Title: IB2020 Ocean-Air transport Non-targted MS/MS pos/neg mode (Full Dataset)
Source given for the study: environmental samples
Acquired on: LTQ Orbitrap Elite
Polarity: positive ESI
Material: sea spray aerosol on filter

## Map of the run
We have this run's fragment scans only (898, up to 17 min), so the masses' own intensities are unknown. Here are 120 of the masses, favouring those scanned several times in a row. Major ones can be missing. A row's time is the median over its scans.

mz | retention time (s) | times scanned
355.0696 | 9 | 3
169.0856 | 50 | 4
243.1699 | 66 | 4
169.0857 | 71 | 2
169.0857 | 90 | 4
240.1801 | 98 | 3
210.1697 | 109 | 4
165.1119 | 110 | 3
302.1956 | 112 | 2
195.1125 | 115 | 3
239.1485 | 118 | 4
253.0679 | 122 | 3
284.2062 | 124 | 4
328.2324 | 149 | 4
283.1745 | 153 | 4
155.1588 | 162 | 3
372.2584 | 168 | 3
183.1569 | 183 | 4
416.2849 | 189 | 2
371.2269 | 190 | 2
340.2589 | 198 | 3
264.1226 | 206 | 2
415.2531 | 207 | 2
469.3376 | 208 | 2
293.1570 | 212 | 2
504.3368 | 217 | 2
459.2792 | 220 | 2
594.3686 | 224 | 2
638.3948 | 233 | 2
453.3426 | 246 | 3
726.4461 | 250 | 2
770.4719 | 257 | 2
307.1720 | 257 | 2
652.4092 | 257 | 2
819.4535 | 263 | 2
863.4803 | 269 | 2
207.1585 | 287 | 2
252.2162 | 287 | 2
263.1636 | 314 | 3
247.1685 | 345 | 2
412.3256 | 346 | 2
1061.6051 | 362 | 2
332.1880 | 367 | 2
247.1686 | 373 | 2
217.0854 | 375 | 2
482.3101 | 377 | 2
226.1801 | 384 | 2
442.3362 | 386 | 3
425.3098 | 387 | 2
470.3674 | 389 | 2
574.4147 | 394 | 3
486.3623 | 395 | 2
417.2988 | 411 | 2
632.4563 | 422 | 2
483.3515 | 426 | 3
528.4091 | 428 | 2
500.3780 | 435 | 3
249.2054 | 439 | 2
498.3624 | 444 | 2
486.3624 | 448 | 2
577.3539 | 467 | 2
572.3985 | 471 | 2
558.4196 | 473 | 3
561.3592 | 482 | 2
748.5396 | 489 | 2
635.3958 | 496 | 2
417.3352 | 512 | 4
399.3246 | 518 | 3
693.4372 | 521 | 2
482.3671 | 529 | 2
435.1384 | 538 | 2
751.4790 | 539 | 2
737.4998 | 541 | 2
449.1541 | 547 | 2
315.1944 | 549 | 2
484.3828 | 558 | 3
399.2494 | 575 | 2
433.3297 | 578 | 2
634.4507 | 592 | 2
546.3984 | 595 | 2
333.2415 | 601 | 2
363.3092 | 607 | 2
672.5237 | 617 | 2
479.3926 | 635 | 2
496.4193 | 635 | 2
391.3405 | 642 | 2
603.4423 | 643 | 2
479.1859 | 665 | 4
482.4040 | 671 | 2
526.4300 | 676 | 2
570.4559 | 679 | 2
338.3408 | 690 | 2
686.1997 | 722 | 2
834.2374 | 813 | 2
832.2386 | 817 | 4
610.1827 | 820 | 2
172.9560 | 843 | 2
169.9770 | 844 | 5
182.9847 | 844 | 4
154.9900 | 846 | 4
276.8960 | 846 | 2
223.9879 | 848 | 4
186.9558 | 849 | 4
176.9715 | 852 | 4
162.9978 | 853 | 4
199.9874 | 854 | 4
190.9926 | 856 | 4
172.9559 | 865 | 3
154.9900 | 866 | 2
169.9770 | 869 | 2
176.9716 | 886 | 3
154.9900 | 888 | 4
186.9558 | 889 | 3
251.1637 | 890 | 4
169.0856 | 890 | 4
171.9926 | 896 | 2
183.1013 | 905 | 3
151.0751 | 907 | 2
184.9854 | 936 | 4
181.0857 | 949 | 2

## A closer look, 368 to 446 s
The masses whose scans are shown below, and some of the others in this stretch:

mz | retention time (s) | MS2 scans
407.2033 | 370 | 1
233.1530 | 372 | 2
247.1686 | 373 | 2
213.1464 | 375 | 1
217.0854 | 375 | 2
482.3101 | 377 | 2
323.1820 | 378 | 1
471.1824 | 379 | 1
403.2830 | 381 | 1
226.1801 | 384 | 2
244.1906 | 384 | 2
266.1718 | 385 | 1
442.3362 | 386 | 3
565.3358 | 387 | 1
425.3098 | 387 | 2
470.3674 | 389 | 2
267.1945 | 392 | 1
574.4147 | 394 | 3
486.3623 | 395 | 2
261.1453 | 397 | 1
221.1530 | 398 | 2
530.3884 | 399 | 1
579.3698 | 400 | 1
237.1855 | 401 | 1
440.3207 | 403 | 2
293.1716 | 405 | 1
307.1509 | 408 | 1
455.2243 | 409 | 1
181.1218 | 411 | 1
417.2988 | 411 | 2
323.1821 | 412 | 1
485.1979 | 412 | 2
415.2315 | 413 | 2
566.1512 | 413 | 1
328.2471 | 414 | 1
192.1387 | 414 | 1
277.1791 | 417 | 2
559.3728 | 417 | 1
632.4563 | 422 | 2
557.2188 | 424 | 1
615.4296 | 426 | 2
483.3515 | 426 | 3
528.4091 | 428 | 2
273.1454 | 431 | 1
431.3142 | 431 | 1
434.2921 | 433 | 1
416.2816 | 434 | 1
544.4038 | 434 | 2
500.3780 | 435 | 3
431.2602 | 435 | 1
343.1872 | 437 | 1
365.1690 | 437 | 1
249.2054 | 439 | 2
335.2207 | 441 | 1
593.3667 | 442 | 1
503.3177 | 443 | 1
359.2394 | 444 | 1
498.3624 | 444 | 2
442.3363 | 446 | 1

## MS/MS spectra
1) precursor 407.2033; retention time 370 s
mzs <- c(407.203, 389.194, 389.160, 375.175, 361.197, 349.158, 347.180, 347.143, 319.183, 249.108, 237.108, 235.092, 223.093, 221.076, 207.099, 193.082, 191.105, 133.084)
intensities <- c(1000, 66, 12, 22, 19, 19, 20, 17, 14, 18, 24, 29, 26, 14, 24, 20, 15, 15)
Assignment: Best ion formula, uncertain: C20H32NaO7+.

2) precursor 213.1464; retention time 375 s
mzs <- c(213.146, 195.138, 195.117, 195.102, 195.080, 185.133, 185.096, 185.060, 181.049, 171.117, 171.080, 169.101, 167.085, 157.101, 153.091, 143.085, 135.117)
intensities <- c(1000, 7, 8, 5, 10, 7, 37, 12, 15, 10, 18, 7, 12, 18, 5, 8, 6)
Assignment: No confident match or formula.

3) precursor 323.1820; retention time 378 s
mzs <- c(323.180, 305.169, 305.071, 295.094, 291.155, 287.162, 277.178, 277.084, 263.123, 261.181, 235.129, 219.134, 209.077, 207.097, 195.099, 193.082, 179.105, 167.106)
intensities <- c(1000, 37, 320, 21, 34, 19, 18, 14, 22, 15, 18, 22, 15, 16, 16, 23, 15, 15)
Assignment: Best ion formula, uncertain: C16H28NaO5+. A better scan would help confirm this.

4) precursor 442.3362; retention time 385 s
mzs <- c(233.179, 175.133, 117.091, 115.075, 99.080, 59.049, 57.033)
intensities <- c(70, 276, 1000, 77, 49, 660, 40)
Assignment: [M+NH4]+ of C21H44O8, probably PPG (7), CC(O)COC(C)COC(C)COC(C)COC(C)COC(C)COC(C)CO. (p = 0.85). Class: Organooxygen compounds.
Possible structures for C21H44O8 [M+NH4]+ (probability):
PPG (7), CC(O)COC(C)COC(C)COC(C)COC(C)COC(C)COC(C)CO 0.85
CC(O)COCC(C)OCC(C)OCC(C)OCC(C)OCC(C)OCC(C)O 0.03
something else 0.12
Peak assignments:
175.133 = C9H19O3+
117.091 = C6H13O2+
115.075 = C6H11O2+
99.080 = C6H11O+
59.049 = C3H7O+
57.033 = C3H5O+

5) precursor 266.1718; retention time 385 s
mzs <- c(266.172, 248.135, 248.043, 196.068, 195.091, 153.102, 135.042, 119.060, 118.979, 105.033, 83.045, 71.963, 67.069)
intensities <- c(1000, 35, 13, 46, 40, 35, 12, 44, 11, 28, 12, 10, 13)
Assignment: Best ion formula, uncertain: C13H25NNaO3+. Another ion of the same compound would help confirm this.

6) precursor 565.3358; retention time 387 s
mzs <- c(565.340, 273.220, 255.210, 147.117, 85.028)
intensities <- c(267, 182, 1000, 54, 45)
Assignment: Best ion formula, uncertain: C31H49O9+. (p = 0.79).
Peak assignments:
565.340 = precursor
273.220 = C19H29O+
255.210 = C19H27+
147.117 = C11H15+
85.028 = C4H5O2+

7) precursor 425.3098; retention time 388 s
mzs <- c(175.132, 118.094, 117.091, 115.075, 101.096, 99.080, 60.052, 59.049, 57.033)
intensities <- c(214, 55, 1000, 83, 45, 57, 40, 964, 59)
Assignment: Appears at about the same time as scan 4, and together they fit one molecule, C21H44O8, as [M+NH4]+ there and [M+H]+ here. Level 2: PPG (7) | C21H44O8 | [M+H]+ | CC(CO)OCC(C)OCC(C)OCC(C)OCC(C)OCC(C)OCC(C)O Stereochemistry is not determined.
Peak assignments:
175.132 = C9H19O3+
117.091 = C6H13O2+
101.096 = C6H13O+
99.080 = C6H11O+
59.049 = C3H7O+
57.033 = C3H5O+

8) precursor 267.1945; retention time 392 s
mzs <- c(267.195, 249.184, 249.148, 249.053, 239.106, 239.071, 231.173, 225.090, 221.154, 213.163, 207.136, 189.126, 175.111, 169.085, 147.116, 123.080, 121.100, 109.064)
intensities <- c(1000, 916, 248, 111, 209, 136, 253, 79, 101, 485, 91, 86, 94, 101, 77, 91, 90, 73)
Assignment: C16H27O3+; most likely C16H26O3 as [M+H]+. No structure assigned. (p = 0.86).
Peak assignments:
267.195 = precursor
249.184 = C16H25O2+ (loss of H2O)
231.173 = C16H23O+ (loss of 2 H2O)
221.154 = C14H21O2+ (loss of C2H6O)
213.163 = C16H21+ (loss of 3 H2O)
207.136 = C13H19O2+ (loss of C3H8O)
189.126 = C13H17O+
169.085 = C9H13O3+ (loss of C7H14)
147.116 = C11H15+ (loss of C5H12O3)
123.080 = C8H11O+ (loss of C8H16O2)
121.100 = C9H13+ (loss of C7H14O3)
109.064 = C7H9O+ (loss of C9H18O2)

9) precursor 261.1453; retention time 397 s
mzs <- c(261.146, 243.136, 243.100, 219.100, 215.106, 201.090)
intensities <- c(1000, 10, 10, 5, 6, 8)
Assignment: The ion is C14H22NaO3+. Another ion of the same compound would help confirm this.

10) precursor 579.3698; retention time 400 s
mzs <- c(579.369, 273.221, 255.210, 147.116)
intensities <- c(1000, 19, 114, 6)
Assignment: C27H56NaO11+; most likely C27H56O11 as [M+Na]+. No structure assigned. (p = 0.87). Class: Organooxygen compounds. Another ion of the same compound would help confirm this.
Peak assignments:
579.369 = precursor
273.221 = C19H29O+
255.210 = C19H27+
147.116 = C11H15+

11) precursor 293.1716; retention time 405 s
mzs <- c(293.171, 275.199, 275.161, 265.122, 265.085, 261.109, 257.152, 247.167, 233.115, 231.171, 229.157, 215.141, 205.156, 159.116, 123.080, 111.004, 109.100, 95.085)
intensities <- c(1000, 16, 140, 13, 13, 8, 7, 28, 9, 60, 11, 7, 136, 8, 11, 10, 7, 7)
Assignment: C15H26NaO4+; most likely C15H26O4 as [M+Na]+. No structure assigned. (p = 0.81).
Peak assignments:
293.171 = precursor
275.161 = C15H24NaO3+ (loss of H2O)
231.171 = C14H24NaO+ (loss of CH2O3)
205.156 = C12H22NaO+ (loss of C3H4O3)
159.116 = C12H15+
123.080 = C8H11O+ (loss of C7H15NaO3)
111.004 = C3H4NaO3+ (loss of C12H22O)
109.100 = C8H13+ (loss of C7H13NaO4)
95.085 = C7H11+ (loss of C8H15NaO4)

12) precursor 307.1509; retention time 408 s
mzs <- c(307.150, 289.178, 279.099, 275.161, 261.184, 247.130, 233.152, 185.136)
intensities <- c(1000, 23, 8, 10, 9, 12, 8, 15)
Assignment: Best ion formula, uncertain: C15H24NaO5+.

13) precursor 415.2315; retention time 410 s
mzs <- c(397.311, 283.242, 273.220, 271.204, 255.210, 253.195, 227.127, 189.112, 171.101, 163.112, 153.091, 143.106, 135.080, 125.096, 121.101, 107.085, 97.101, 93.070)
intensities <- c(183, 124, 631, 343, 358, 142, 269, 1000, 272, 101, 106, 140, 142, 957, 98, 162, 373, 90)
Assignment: Ranked ion formulas (unconfirmed): C21H35O8+, score 0.86. If C21H35O8+: fragments: 273.220 C19H29O+, 271.204 C19H27O+, 255.210 C19H27+, 253.195 C19H25+, 227.127 C12H19O4+, 189.112 C9H17O4+, 171.101 C9H15O3+, 163.112 C11H15O+, 153.091 C9H13O2+, 143.106 C8H15O2+, 135.080 C9H11O+, 125.096 C8H13O+, 121.101 C9H13+, 107.085 C8H11+, 97.101 C7H13+, 93.070 C7H9+.

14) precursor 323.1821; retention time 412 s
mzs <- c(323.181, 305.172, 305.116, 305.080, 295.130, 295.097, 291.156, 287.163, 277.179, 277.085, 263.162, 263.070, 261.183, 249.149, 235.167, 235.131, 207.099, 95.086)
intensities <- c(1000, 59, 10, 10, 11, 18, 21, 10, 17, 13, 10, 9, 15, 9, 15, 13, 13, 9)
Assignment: Best ion formula, uncertain: C16H28NaO5+.

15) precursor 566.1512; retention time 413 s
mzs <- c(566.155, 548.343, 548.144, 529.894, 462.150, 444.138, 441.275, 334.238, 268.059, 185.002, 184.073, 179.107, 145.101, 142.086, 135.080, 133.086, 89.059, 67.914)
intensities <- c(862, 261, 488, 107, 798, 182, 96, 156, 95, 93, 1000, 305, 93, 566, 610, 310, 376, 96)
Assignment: Low-mass fragments fit 142.086 C7H12NO2+, 135.080 C9H11O+, 133.086 C6H13O3+, 89.059 C4H9O2+. Commonly read as 133.086 (polyethylene glycol unit), 89.059 (polyethylene glycol unit), though other structures fit.

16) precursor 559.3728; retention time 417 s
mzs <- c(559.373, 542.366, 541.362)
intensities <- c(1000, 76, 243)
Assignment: Best ion formula, uncertain: C32H51N2O6+. (p = 0.57).
Possible structures for C32H50N2O6 [M+H]+ (probability):
CC1CC(C)CC(C)C(O)C(C#N)=CC=CCC(C2CCCC2C(=O)N2CCOCC2)OC(=O)CC(O)C(C)C1 0.12
CC1(C)CC(C(CC(=O)O)NC(=O)CON=C2C=C3CCC4C(CCC5(C)C4CCC5(C)O)C3(C)CC2)CCO1 0.04
something else 0.84
Peak assignments:
559.373 = precursor
541.362 = C32H49N2O5+ (loss of H2O)

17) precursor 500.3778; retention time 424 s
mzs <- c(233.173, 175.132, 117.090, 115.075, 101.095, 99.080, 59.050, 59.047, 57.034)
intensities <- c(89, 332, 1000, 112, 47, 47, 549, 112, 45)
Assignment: [M+NH4]+ of C24H50O9, probably PPG (8), CC(O)COC(C)COC(C)COC(C)COC(C)COC(C)COC(C)COC(C)CO. (p = 0.85). Class: Organooxygen compounds.
Possible structures for C24H50O9 [M+NH4]+ (probability):
PPG (8), CC(O)COC(C)COC(C)COC(C)COC(C)COC(C)COC(C)COC(C)CO 0.85
something else 0.15
Peak assignments:
233.173 = C12H25O4+
175.132 = C9H19O3+
117.090 = C6H13O2+
115.075 = C6H11O2+
101.095 = C6H13O+
99.080 = C6H11O+
59.050 = C3H7O+
57.034 = C3H5O+

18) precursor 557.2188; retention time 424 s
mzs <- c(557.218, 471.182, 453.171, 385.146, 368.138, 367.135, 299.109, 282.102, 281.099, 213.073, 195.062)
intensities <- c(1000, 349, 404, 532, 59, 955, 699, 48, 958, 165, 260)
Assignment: [M+Na]+ of C24H38O13, probably CC(O)CC(=O)OC(C)CC(=O)OC(C)CC(=O)OC(C)CC(=O)OC(C)CC(=O)OC(C)CC(=O)O. (p = 0.79). Class: Carboxylic acids and derivatives.
Possible structures for C24H38O13 [M+Na]+ (probability):
CC(O)CC(=O)OC(C)CC(=O)OC(C)CC(=O)OC(C)CC(=O)OC(C)CC(=O)OC(C)CC(=O)O 0.79
something else 0.21
Peak assignments:
557.218 = precursor
471.182 = C20H32NaO11+ (loss of C4H6O2)
453.171 = C20H30NaO10+ (loss of C4H8O3)
385.146 = C16H26NaO9+ (loss of C8H12O4)
367.135 = C16H24NaO8+ (loss of C8H14O5)
299.109 = C12H20NaO7+
281.099 = C12H18NaO6+
213.073 = C8H14NaO5+
195.062 = C8H12NaO4+

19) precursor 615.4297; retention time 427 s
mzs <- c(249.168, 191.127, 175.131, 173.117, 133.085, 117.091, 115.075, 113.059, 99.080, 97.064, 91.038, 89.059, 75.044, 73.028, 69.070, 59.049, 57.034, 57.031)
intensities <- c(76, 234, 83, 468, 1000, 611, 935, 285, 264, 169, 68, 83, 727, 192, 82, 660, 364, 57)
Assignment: C30H63O12+; most likely C30H62O12 as [M+H]+. No structure assigned. (p = 0.88).
Possible structures for C30H62O12 [M+H]+ (probability):
CC(O)COC(C)COC(C)COCC(COCC(C)OCC(C)OCC(C)O)OCC(C)OCC(C)OCC(C)O 0.07
CC(CO)OCC(C)OCC(C)OCC(C)OCC(C)OCC(C)OCC(C)OCC(C)OCC(C)OCC(O)CO (in silico) 0.05
COCCOCC(O)COC(C)COC(C)COC(C)COC(C)COC(C)COC(C)COC(C)COC(C)CO 0.04
CC(O)COC(C)COC(C)COC(COCC(C)OCC(C)OC(C)CO)COCC(C)OCC(C)OC(C)CO 0.03
something else 0.81
Peak assignments:
249.168 = C12H25O5+
191.127 = C9H19O4+
175.131 = C9H19O3+
173.117 = C9H17O3+
133.085 = C6H13O3+
117.091 = C6H13O2+
115.075 = C6H11O2+
113.059 = C6H9O2+
99.080 = C6H11O+
97.064 = C6H9O+
91.038 = C3H7O3+
89.059 = C4H9O2+
75.044 = C3H7O2+
73.028 = C3H5O2+
69.070 = C5H9+
59.049 = C3H7O+
57.034 = C3H5O+

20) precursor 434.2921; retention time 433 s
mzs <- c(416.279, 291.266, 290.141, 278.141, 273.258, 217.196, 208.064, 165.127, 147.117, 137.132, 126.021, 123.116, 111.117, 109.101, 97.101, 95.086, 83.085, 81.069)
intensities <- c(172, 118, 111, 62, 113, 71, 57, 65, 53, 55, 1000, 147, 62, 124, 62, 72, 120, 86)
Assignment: A weak lead: FA 20:1;O amide of taurine, C22H43NO5S, [M+H]+. (p = 0.66).
Peak assignments:
290.141 = C13H24NO4S+ (loss of C9H20O)
278.141 = C12H24NO4S+ (loss of C10H20O)
208.064 = C7H14NO4S+
165.127 = C11H17O+
147.117 = C11H15+
137.132 = C10H17+
126.021 = C2H8NO3S+
123.116 = C9H15+
111.117 = C8H15+
109.101 = C8H13+
97.101 = C7H13+
95.086 = C7H11+
83.085 = C6H11+
81.069 = C6H9+

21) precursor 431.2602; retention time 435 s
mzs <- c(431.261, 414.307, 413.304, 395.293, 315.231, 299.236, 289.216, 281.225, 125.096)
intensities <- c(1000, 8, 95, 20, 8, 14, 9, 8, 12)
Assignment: The ion is C20H40NaO8+. Another ion of the same compound would help confirm this.

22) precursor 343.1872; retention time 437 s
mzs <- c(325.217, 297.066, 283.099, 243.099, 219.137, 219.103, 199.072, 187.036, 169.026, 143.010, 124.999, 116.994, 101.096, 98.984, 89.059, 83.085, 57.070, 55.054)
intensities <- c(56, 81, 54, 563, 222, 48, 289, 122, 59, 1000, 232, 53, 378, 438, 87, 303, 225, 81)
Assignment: [M+H]+ of C14H31O7P; a weak lead is bis(2-butoxyethyl) 2-hydroxyethyl phosphate, CCCCOCCOP(=O)(OCCO)OCCOCCCC or something close to it. (p = 0.52). Class: Organic phosphoric acids and derivatives.
Possible structures for C14H31O7P [M+H]+ (probability):
bis(2-butoxyethyl) 2-hydroxyethyl phosphate, CCCCOCCOP(=O)(OCCO)OCCOCCCC 0.39
CCCCOCCOCCOP(=O)(O)OCCOCCCC (in silico) 0.04
something else 0.57
Peak assignments:
243.099 = C8H20O6P+ (loss of C6H12O)
199.072 = C6H16O5P+ (loss of C8H16O2)
187.036 = C4H12O6P+ (loss of C10H20O)
169.026 = C4H10O5P+ (loss of C10H22O2)
143.010 = C2H8O5P+
124.999 = C2H6O4P+
101.096 = C6H13O+
98.984 = H4O4P+
89.059 = C4H9O2+
83.085 = C6H11+
57.070 = C4H9+
55.054 = C4H7+

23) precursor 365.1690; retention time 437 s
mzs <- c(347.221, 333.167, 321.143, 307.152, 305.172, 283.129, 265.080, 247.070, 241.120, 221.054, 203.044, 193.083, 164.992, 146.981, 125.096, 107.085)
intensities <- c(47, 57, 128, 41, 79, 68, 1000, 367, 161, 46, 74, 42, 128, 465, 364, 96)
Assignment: Comes out with scan 22, and together they fit one molecule, C14H31O7P, as [M+H]+ there and [M+Na]+ here. Going by this scan only: Low-mass fragments fit 125.096 C8H13O+, 107.085 C8H11+.

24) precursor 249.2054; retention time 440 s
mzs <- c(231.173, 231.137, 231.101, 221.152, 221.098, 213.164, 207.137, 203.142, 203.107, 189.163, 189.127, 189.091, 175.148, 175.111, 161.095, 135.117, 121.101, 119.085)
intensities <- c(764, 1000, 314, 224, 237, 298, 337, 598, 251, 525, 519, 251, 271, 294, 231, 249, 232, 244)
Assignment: Best ion formula, uncertain: C13H29O4+. This spectrum alone may not be enough to confirm it.

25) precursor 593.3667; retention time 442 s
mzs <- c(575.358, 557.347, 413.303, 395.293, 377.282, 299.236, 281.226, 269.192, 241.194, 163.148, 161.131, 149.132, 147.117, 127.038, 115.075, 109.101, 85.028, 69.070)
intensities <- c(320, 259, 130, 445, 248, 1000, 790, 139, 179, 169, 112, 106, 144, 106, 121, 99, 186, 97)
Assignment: C33H53O9+; most likely C33H52O9 as [M+H]+. No structure assigned. (p = 0.83).
Peak assignments:
413.303 = C27H41O3+ (loss of C6H12O6)
395.293 = C27H39O2+ (loss of C6H14O7)
299.236 = C21H31O+
281.226 = C21H29+
241.194 = C18H25+
163.148 = C12H19+
161.131 = C12H17+
149.132 = C11H17+
147.117 = C11H15+
127.038 = C6H7O3+
115.075 = C6H11O2+
109.101 = C8H13+
85.028 = C4H5O2+
69.070 = C5H9+

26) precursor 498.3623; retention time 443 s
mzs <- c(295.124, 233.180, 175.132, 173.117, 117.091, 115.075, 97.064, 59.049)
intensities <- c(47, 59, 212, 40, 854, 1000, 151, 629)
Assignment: C24H52NO9+; most likely C24H48O9 as [M+NH4]+. No structure assigned. (p = 0.87). Class: Organooxygen compounds.
Peak assignments:
175.132 = C9H19O3+
173.117 = C9H17O3+
117.091 = C6H13O2+
115.075 = C6H11O2+
97.064 = C6H9O+
59.049 = C3H7O+

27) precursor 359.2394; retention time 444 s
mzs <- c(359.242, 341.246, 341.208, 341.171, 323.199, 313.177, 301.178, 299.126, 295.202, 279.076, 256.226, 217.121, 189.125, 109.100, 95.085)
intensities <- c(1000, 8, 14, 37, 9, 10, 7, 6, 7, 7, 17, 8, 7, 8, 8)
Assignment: Low-mass fragments fit 109.100 C8H13+, 95.085 C7H11+.

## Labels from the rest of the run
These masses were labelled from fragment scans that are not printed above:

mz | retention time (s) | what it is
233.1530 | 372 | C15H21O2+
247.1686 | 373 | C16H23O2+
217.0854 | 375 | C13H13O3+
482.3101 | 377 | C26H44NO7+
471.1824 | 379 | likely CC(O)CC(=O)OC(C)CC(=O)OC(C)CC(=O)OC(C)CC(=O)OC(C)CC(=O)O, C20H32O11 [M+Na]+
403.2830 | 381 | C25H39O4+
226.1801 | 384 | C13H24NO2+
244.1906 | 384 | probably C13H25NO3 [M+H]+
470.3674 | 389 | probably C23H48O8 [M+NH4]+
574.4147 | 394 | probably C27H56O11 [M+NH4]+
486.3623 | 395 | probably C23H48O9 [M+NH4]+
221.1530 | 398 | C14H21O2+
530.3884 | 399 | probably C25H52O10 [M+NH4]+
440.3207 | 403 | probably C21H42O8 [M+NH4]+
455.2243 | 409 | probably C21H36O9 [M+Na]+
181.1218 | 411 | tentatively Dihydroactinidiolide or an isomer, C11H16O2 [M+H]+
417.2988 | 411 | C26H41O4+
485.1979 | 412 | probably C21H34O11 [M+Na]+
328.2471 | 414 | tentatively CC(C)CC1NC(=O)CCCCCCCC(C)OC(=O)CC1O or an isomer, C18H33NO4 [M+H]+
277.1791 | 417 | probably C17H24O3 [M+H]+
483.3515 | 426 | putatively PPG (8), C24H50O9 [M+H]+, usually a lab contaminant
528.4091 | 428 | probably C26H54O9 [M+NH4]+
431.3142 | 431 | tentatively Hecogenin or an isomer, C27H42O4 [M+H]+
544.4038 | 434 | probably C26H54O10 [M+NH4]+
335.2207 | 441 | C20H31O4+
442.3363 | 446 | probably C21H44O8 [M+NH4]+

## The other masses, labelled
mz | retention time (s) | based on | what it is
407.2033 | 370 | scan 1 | tentatively C20H32NaO7+
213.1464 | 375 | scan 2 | not assigned
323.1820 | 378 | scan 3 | tentatively C16H28NaO5+
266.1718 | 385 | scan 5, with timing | probably [M+Na]+ of the molecule that gives 244.1906 (C13H25NO3)
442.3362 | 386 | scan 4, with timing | probably [M+NH4]+ of the molecule that gives 425.3098 (putatively PPG (7)), usually a lab contaminant
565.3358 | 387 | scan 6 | tentatively C31H49O9+
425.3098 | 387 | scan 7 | putatively PPG (7), C21H44O8 [M+H]+, usually a lab contaminant
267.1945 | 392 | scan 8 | probably C16H26O3 [M+H]+
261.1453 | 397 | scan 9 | probably C14H22NaO3+
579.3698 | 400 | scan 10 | probably C27H56O11 [M+Na]+
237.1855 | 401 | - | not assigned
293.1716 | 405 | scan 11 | probably C15H26O4 [M+Na]+
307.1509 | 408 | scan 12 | tentatively C15H24NaO5+
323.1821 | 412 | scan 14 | tentatively C16H28NaO5+
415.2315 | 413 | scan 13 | not assigned
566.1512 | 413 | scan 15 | not assigned
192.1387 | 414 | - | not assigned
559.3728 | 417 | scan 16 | tentatively C32H51N2O6+
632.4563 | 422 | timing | probably [M+NH4]+ of the molecule that gives 615.4296 (C30H62O12)
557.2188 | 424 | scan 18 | likely CC(O)CC(=O)OC(C)CC(=O)OC(C)CC(=O)OC(C)CC(=O)OC(C)CC(=O)OC(C)CC(=O)O, C24H38O13 [M+Na]+, usually a lab contaminant
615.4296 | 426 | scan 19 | probably C30H62O12 [M+H]+
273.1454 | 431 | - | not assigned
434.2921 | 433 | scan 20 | tentatively FA 20:1;O amide of taurine, C22H43NO5S [M+H]+
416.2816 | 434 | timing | probably [M+H-H2O]+ of the molecule that gives 434.2921 (tentatively FA 20:1;O amide of taurine)
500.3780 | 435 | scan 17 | likely PPG (8), C24H50O9 [M+NH4]+, usually a lab contaminant
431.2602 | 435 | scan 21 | probably C20H40NaO8+
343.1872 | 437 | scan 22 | tentatively bis(2-butoxyethyl) 2-hydroxyethyl phosphate or an isomer, C14H31O7P [M+H]+, usually a lab contaminant
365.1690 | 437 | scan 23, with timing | probably [M+Na]+ of the molecule that gives 343.1872 (tentatively bis(2-butoxyethyl) 2-hydroxyethyl phosphate or an isomer), usually a lab contaminant
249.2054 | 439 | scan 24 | tentatively C13H29O4+
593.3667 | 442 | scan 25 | probably C33H52O9 [M+H]+
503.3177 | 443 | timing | probably [M+Na]+ of the molecule that gives 498.3624 (C24H48O9)
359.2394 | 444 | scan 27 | not assigned
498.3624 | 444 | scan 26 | probably C24H48O9 [M+NH4]+

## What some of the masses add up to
- At 384 s, 2 masses probably come from one molecule, C13H25NO3: 244.1906 [M+H]+ and 266.1718 [M+Na]+.
- At 387 s, 2 masses probably come from one molecule, putatively PPG (7) (C21H44O8), usually a lab contaminant: 425.3098 [M+H]+ and 442.3362 [M+NH4]+.
- At 426 s, 2 masses probably come from one molecule, C30H62O12: 615.4296 [M+H]+ and 632.4563 [M+NH4]+.
- At 433 s, 2 masses probably come from one molecule, tentatively FA 20:1;O amide of taurine (C22H43NO5S): 434.2921 [M+H]+ and 416.2816 [M+H-H2O]+.
- At 437 s, 2 masses probably come from one molecule, tentatively bis(2-butoxyethyl) 2-hydroxyethyl phosphate or an isomer (C14H31O7P), usually a lab contaminant: 343.1872 [M+H]+ and 365.1690 [M+Na]+.
- At 444 s, 2 masses probably come from one molecule, C24H48O9: 498.3624 [M+NH4]+ and 503.3177 [M+Na]+.